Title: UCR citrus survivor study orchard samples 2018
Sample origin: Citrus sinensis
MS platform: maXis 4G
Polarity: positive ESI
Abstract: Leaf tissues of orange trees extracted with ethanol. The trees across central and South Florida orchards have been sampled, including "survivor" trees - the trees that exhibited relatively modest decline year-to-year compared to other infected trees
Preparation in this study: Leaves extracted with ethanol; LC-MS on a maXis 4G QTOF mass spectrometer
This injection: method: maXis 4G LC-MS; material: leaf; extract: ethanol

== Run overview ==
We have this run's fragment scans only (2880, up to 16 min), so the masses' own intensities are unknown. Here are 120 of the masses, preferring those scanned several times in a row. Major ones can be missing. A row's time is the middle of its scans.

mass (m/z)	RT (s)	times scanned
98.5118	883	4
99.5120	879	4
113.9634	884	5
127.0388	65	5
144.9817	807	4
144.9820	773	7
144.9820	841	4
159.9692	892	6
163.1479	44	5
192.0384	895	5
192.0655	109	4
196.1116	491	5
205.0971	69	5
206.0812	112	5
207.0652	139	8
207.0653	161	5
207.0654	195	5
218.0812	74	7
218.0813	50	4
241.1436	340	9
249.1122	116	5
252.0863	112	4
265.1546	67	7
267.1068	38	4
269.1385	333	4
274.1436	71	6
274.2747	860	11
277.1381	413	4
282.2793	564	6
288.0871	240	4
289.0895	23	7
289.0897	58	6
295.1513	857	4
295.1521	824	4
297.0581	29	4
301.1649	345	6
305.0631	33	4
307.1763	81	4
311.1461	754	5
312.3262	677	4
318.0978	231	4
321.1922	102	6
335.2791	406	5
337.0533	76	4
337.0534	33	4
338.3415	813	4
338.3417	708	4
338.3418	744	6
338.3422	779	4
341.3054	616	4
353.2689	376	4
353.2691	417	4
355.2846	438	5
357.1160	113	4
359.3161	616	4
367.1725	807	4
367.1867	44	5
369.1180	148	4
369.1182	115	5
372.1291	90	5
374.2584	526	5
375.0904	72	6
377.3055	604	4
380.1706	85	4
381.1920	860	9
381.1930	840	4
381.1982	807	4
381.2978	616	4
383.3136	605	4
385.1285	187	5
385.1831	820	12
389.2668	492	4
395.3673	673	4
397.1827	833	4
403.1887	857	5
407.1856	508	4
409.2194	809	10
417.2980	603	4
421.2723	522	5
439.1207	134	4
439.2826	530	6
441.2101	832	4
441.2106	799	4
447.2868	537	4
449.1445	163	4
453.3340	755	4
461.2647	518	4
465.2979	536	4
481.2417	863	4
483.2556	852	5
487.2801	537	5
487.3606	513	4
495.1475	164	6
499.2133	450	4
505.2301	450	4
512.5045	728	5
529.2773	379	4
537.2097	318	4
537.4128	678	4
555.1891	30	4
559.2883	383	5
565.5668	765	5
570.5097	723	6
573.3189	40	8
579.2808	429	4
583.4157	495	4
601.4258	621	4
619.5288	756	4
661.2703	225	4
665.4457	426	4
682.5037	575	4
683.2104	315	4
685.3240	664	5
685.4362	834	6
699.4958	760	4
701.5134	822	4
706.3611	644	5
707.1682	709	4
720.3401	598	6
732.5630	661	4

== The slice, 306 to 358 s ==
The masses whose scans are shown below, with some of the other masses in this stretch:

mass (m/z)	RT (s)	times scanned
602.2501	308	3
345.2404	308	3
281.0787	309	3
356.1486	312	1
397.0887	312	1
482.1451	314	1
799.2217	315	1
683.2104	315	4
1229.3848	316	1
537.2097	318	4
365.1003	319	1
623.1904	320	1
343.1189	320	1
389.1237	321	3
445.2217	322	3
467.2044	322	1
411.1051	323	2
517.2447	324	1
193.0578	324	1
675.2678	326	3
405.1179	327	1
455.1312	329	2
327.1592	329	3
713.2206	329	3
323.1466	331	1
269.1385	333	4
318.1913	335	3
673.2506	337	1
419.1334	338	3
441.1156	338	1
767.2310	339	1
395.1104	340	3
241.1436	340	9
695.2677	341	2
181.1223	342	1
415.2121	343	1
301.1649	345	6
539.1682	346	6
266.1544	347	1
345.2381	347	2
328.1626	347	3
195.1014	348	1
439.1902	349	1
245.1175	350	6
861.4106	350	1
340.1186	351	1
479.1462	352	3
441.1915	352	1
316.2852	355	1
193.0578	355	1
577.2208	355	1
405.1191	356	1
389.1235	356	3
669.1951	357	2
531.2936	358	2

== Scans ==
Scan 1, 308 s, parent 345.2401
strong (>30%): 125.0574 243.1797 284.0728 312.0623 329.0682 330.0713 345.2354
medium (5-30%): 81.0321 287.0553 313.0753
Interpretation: Ion formula probably C20H34NaO3+. This scan alone may not settle the call.

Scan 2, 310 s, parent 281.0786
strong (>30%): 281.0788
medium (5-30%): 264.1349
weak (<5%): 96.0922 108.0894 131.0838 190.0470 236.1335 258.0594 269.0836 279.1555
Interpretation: Ion formula probably C15H14NaO4+. This scan alone may not settle the call.

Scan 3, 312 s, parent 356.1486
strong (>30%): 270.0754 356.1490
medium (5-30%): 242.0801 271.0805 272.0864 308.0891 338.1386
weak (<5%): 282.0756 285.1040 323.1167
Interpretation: Ion formula C20H22NO5+; adduct and structure open. This scan alone may not settle the call.
Peak assignments: 242.0801 = C14H12NO3+; 270.0754 = C15H12NO4+ (loss of C5H10O); 282.0756 = C16H12NO4+ (loss of C4H10O); 338.1386 = C20H20NO4+ (loss of H2O); 356.1490 = C20H22NO5+ (precursor)

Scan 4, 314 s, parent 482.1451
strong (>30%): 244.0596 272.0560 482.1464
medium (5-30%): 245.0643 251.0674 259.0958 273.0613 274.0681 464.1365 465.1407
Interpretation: Ion C25H24NO9+, likely [M+H]+ of C25H23NO9; structure open.
Peak assignments: 244.0596 = C13H10NO4+; 259.0958 = C15H15O4+; 272.0560 = C14H10NO5+; 482.1464 = C25H24NO9+ (precursor)

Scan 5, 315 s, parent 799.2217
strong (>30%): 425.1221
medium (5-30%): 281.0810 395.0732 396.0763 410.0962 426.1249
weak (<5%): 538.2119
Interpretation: Ion formula probably C40H40NaO16+.
Peak assignments: 281.0810 = C17H13O4+; 395.0732 = C19H16NaO8+; 410.0962 = C20H19NaO8+•

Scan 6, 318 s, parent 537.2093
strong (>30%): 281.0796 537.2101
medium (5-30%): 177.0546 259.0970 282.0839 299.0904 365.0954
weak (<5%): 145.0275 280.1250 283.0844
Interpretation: Ion formula probably C28H34NaO9+. This scan alone may not settle the call.
Peak assignments: 145.0275 = C9H5O2+; 177.0546 = C10H9O3+; 259.0970 = C15H15O4+; 299.0904 = C17H15O5+; 537.2101 = C28H34NaO9+ (precursor)

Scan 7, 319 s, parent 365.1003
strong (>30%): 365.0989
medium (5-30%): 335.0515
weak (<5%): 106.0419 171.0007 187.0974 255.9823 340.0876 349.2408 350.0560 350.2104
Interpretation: Ion formula probably C19H18NaO6+. This scan alone may not settle the call.

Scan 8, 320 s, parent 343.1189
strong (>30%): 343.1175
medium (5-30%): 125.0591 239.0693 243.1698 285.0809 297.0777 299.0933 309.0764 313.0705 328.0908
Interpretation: Ion formula probably C19H19O6+.

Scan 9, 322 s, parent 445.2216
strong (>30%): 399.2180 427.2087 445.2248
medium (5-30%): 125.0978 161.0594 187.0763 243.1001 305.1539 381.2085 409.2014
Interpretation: Precursor loses 2 H2O to 409.2014.

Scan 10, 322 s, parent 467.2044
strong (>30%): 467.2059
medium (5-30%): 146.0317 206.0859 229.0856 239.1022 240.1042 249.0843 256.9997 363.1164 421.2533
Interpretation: Ion formula C25H32NaO7+; adduct and structure open. This ion alone may not settle the call.

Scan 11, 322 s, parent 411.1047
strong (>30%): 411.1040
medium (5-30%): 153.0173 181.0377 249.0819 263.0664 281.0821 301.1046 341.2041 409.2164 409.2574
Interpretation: Ion formula probably C20H20NaO8+. This scan alone may not settle the call.

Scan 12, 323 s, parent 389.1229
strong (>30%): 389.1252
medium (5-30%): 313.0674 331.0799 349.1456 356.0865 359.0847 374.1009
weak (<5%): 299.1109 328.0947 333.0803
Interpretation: Tentatively Artemetin, COc1ccc(-c2oc3cc(OC)c(OC)c(O)c3c(=O)c2OC)cc1OC or a related isomer (C20H20O8, [M+H]+).

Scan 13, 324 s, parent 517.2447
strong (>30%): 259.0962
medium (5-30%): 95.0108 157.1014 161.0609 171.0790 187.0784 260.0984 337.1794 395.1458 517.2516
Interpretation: Fragments with one fitting formula: 157.1014 C12H13+.

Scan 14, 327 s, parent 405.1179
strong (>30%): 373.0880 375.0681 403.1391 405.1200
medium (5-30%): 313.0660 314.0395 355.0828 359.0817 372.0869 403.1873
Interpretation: Ion formula probably C20H21O9+. Some main peaks are unassigned, so the spectrum may be mixed.

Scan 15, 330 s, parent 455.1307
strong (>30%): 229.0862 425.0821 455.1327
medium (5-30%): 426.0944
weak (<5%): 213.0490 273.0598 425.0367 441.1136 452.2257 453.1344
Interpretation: Ion C22H24NaO9+, likely [M+Na]+ of C22H24O9; structure open.
Peak assignments: 229.0862 = C14H13O3+; 273.0598 = C11H13O8+; 441.1136 = C21H22NaO9+ (loss of CH2); 455.1327 = C22H24NaO9+ (precursor)

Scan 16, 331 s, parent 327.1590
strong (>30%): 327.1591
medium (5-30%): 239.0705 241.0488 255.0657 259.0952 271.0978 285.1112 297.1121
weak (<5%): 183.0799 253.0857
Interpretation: Ion C20H23O4+, likely [M+H]+ of C20H22O4; structure open.
Peak assignments: 183.0799 = C13H11O+; 239.0705 = C15H11O3+ (loss of C5H12O); 241.0488 = C14H9O4+ (loss of C6H14); 253.0857 = C16H13O3+ (loss of C4H10O); 255.0657 = C15H11O4+ (loss of C5H12); 285.1112 = C17H17O4+ (loss of C3H6); 297.1121 = C18H17O4+ (loss of C2H6); 327.1591 = C20H23O4+ (precursor)
Candidates for C20H22O4 [M+H]+, with the chance of each: Dentatin, C=CC(C)(C)c1c2c(c(OC)c3ccc(=O)oc13)C=CC(C)(C)O2 29%; C=CC(C)(C)c1c(OC)c2c(c3ccc(=O)oc13)OC(C)(C)C=C2 17%; other 54%

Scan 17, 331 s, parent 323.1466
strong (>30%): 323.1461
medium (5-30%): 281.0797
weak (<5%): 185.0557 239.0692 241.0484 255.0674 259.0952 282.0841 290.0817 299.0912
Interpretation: Ion formula C15H24NaO6+; adduct and structure open. This ion alone may not settle the call.

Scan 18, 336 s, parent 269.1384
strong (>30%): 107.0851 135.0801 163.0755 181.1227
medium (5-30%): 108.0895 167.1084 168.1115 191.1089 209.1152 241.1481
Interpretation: Ion formula probably C14H21O5+. This scan alone may not settle the call.
Peak assignments: 107.0851 = C8H11+; 135.0801 = C9H11O+; 163.0755 = C10H11O2+; 181.1227 = C11H17O2+ (loss of C3H4O3)

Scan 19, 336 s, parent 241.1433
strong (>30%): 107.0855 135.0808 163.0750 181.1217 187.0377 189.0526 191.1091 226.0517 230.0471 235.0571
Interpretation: Ion formula C13H21O4+; adduct and structure open. Some main peaks are unassigned, so the spectrum may be mixed.

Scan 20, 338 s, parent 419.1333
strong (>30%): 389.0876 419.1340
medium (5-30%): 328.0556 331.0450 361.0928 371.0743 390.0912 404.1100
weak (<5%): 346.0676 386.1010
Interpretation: Tentatively 7-Hydroxy-3,3',4',5,6,8-hexamethoxyflavone, COc1ccc(-c2oc3c(OC)c(O)c(OC)c(OC)c3c(=O)c2OC)cc1OC or a related isomer (C21H22O9, [M+H]+). Likely class: Flavonoids.
Peak assignments: 331.0450 = C16H11O8+ (loss of C5H12O); 361.0928 = C18H17O8+ (loss of C3H6O); 389.0876 = C19H17O9+ (loss of C2H6); 404.1100 = C20H20O9+•; 419.1340 = C21H23O9+ (precursor)

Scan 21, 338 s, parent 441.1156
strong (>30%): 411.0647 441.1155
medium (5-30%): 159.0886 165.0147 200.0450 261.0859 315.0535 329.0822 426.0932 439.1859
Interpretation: Elutes with scan 20, and the two masses fit one molecule, C21H22O9, as [M+H]+ there and [M+Na]+ here. That would make the ion C21H22NaO9+.

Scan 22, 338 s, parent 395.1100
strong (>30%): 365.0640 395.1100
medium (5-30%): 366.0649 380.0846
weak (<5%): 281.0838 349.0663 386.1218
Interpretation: Ion C20H20NaO7+, likely [M+Na]+ of C20H20O7; structure open. This scan alone may not settle the call.
Peak assignments: 365.0640 = C18H14NaO7+ (loss of C2H6); 395.1100 = C20H20NaO7+ (precursor)
Candidates for C20H20O7 [M+Na]+, with the chance of each: Quercetin Pentamethyl Ether, COc1cc(OC)c2c(=O)c(OC)c(-c3ccc(OC)c(OC)c3)oc2c1 9%; COc1cc(-c2cc(=O)c3c(OC)ccc(OC)c3o2)cc(OC)c1OC 4%; Tangeritin, COc1ccc(-c2cc(=O)c3c(OC)c(OC)c(OC)c(OC)c3o2)cc1 3%; other 84%

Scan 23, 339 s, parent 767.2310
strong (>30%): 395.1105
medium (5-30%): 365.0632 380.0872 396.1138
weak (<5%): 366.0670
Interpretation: Comes out with scan 22, and together they fit one molecule, C20H20O7, as [M+Na]+ there and [2M+Na]+ here. So this ion is probably C40H40NaO14+.
Peak assignments: 365.0632 = C18H14NaO7+; 395.1105 = C20H20NaO7+

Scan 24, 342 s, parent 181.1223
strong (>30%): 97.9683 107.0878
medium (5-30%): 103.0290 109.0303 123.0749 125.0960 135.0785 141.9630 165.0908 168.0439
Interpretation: Ion formula C11H17O2+; adduct and structure open. This scan alone may not settle the call. Some main peaks are unassigned, so the spectrum may be mixed.

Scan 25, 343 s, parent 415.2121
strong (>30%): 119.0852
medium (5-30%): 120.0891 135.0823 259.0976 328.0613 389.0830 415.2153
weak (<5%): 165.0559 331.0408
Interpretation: Ion C24H31O6+, likely [M+H]+ of C24H30O6; structure open.
Peak assignments: 119.0852 = C9H11+; 415.2153 = C24H31O6+ (precursor)
Candidates for C24H30O6 [M+H]+, with the chance of each: Austinoneol, C=C1C2(C)CC3=C(C)C4(C=CC(=O)OC4(C)C)CCC3(C)C1(C(=O)OC)C(=O)C2O 15%; other 85%

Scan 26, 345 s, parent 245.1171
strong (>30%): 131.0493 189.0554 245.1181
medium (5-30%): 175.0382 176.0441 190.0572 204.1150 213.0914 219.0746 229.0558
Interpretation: Tentatively Osthole, COc1ccc2ccc(=O)oc2c1CC=C(C)C or a related isomer (C15H16O3, [M+H]+).
Peak assignments: 131.0493 = C9H7O+; 175.0382 = C10H7O3+ (loss of C5H10); 189.0554 = C11H9O3+ (loss of C4H8); 213.0914 = C14H13O2+ (loss of CH4O); 245.1181 = C15H17O3+ (precursor)
Candidates for C15H16O3 [M+H]+, with the chance of each: Osthole, COc1ccc2ccc(=O)oc2c1CC=C(C)C 34%; 7-methoxy-8-pent-2-enylchromen-2-one, CCC=CCc1c(OC)ccc2ccc(=O)oc12 7%; 7-methoxy-8-(3-methylbut-3-enyl)chromen-2-one, C=C(C)CCc1c(OC)ccc2ccc(=O)oc12 3%; other 56%

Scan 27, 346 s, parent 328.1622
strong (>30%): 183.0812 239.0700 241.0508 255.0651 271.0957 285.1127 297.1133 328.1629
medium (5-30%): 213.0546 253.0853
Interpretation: Probably not a sample metabolite as such: calcium adduct ion, CaC15H30NO2S+.

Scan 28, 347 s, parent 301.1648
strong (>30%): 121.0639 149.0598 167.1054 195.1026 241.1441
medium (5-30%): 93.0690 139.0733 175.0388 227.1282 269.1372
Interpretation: Ion C15H25O6+, likely [M+H]+ of C15H24O6; structure open.
Peak assignments: 93.0690 = C7H9+; 121.0639 = C8H9O+; 149.0598 = C9H9O2+; 227.1282 = C12H19O4+ (loss of C3H6O2); 241.1441 = C13H21O4+ (loss of C2H4O2); 269.1372 = C14H21O5+ (loss of CH4O)

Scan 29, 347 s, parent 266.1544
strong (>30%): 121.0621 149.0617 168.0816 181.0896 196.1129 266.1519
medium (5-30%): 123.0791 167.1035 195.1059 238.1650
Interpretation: Unassigned.

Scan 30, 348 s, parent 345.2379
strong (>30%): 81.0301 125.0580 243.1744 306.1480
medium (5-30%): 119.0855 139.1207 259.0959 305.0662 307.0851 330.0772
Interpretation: Fragments with one fitting formula: 119.0855 C9H11+.

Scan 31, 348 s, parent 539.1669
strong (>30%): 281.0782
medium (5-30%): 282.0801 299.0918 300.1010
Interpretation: Ion formula C30H28NaO8+; adduct and structure open. This scan alone may not settle the call.
Peak assignments: 281.0782 = C15H14NaO4+; 299.0918 = C17H15O5+

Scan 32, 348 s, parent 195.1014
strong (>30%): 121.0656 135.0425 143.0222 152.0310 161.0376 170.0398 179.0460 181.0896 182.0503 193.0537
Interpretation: Ion formula C11H15O3+; adduct and structure open. This scan alone may not settle the call. Some main peaks are unassigned, so the spectrum may be mixed.

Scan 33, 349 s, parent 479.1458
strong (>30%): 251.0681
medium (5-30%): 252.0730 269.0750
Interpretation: Ion formula probably C28H24NaO6+. This scan alone may not settle the call.
Peak assignments: 251.0681 = C14H12NaO3+

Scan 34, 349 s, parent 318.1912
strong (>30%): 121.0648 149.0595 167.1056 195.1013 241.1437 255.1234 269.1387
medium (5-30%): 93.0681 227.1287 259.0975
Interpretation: Ion C15H28NO6+, likely [M+NH4]+ of C15H24O6; structure open. This scan alone may not settle the call.
Peak assignments: 121.0648 = C8H9O+; 149.0595 = C9H9O2+; 227.1287 = C12H19O4+ (loss of C3H9NO2); 241.1437 = C13H21O4+ (loss of C2H7NO2); 255.1234 = C13H19O5+; 269.1387 = C14H21O5+

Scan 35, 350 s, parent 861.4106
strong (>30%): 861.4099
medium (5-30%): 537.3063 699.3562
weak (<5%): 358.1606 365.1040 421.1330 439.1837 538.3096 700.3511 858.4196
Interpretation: Ion formula probably C39H66NaO19+. This scan alone may not settle the call.
Peak assignments: 365.1040 = C12H22NaO11+; 537.3063 = C29H45O9+; 699.3562 = C33H56NaO14+; 861.4099 = C39H66NaO19+ (precursor)

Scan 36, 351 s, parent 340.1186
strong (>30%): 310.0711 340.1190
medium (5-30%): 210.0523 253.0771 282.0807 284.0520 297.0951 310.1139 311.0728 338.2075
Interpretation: Ion formula probably C19H18NO5+.

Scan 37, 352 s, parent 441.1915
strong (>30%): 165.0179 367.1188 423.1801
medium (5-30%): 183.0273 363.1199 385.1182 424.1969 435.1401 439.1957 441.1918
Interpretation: Ion formula probably C25H29O7+.
Peak assignments: 165.0179 = C8H5O4+; 367.1188 = C21H19O6+ (loss of C4H10O); 423.1801 = C25H27O6+ (loss of H2O); 441.1918 = C25H29O7+ (precursor)

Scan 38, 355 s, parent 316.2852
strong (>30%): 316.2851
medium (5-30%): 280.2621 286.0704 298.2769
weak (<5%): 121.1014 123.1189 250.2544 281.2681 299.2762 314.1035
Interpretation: Ion formula probably C18H38NO3+.

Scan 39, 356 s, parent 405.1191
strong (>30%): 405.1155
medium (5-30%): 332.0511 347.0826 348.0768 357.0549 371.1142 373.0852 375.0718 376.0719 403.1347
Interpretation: Ion formula C20H21O9+; adduct and structure open. This scan alone may not settle the call.

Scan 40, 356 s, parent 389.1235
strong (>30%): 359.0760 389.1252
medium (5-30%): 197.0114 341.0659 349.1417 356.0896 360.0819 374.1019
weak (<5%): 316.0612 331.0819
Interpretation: Tentatively Artemetin, COc1ccc(-c2oc3cc(OC)c(OC)c(O)c3c(=O)c2OC)cc1OC or a related isomer (C20H20O8, [M+H]+). This scan alone may not settle the call.
Peak assignments: 331.0819 = C17H15O7+ (loss of C3H6O); 341.0659 = C18H13O7+; 356.0896 = C19H16O7+•; 359.0760 = C18H15O8+ (loss of C2H6); 389.1252 = C20H21O8+ (precursor)
Candidates for C20H20O8 [M+H]+, with the chance of each: Myricetin 3,7,3',4',5'-O-Methylether, COc1cc(O)c2c(=O)c(OC)c(-c3cc(OC)c(OC)c(OC)c3)oc2c1 5%; Artemetin, COc1ccc(-c2oc3cc(OC)c(OC)c(O)c3c(=O)c2OC)cc1OC 5%; other 90%

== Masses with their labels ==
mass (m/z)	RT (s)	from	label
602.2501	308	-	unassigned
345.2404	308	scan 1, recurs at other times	tentatively C20H34NaO3+ (perhaps background, or a peak's tail)
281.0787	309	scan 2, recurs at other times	tentatively C15H14NaO4+ (perhaps background, or a peak's tail)
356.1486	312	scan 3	probably C20H22NO5+
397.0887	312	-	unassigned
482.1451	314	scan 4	probably C25H23NO9 [M+H]+
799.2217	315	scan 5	tentatively C40H40NaO16+
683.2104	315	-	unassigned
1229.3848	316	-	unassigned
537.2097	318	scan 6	tentatively C28H34NaO9+
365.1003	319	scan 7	tentatively C19H18NaO6+
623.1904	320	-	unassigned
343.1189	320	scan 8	tentatively C19H19O6+
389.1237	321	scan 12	tentatively Artemetin or an isomer, C20H20O8 [M+H]+
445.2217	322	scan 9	unassigned
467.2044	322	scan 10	probably C25H32NaO7+
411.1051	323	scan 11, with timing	probably [M+Na]+ of the molecule that gives 389.1237 (tentatively Artemetin or an isomer)
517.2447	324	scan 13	unassigned
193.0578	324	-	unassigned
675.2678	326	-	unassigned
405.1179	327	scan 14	tentatively C20H21O9+ (the spectrum may be mixed)
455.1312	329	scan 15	probably C22H24O9 [M+Na]+
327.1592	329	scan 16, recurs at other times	probably C20H22O4 [M+H]+ (perhaps background, or a peak's tail)
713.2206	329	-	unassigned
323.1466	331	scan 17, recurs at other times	probably C15H24NaO6+ (perhaps background, or a peak's tail)
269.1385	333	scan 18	tentatively C14H21O5+
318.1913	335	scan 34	probably C15H24O6 [M+NH4]+
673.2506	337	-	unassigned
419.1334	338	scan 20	tentatively 7-Hydroxy-3,3',4',5,6,8-hexamethoxyflavone or an isomer, C21H22O9 [M+H]+
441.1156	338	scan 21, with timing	probably [M+Na]+ of the molecule that gives 419.1334 (tentatively 7-Hydroxy-3,3',4',5,6,8-hexamethoxyflavone or an isomer)
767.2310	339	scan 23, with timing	probably [2M+Na]+ of the molecule that gives 395.1104 (C20H20O7)
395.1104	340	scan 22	probably C20H20O7 [M+Na]+
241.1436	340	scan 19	probably C13H21O4+ (the spectrum may be mixed)
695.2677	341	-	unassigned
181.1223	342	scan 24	probably C11H17O2+ (the spectrum may be mixed)
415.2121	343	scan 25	probably C24H30O6 [M+H]+
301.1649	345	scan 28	probably C15H24O6 [M+H]+
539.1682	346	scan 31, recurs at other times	probably C30H28NaO8+ (perhaps background, or a peak's tail)
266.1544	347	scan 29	unassigned
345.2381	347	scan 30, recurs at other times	unassigned (perhaps background, or a peak's tail)
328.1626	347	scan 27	probably a calcium adduct ion
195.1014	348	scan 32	probably C11H15O3+ (the spectrum may be mixed)
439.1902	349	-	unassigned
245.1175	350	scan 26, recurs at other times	tentatively Osthole or an isomer, C15H16O3 [M+H]+ (perhaps background, or a peak's tail)
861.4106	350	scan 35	tentatively C39H66NaO19+
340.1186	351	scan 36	tentatively C19H18NO5+
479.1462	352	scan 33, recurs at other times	tentatively C28H24NaO6+ (perhaps background, or a peak's tail)
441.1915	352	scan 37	tentatively C25H29O7+
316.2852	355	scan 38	tentatively C18H38NO3+
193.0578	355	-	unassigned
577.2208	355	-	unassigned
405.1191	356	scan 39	probably C20H21O9+
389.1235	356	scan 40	tentatively Artemetin or an isomer, C20H20O8 [M+H]+
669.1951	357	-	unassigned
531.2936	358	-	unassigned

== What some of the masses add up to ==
- At 321 s, 2 masses probably come from one molecule, tentatively Artemetin or an isomer (C20H20O8): 389.1237 [M+H]+ and 411.1051 [M+Na]+.
- At 338 s, 2 masses probably come from one molecule, tentatively 7-Hydroxy-3,3',4',5,6,8-hexamethoxyflavone or an isomer (C21H22O9): 419.1334 [M+H]+ and 441.1156 [M+Na]+.
- At 340 s, 2 masses probably come from one molecule, C20H20O7: 395.1104 [M+Na]+ and 767.2310 [2M+Na]+.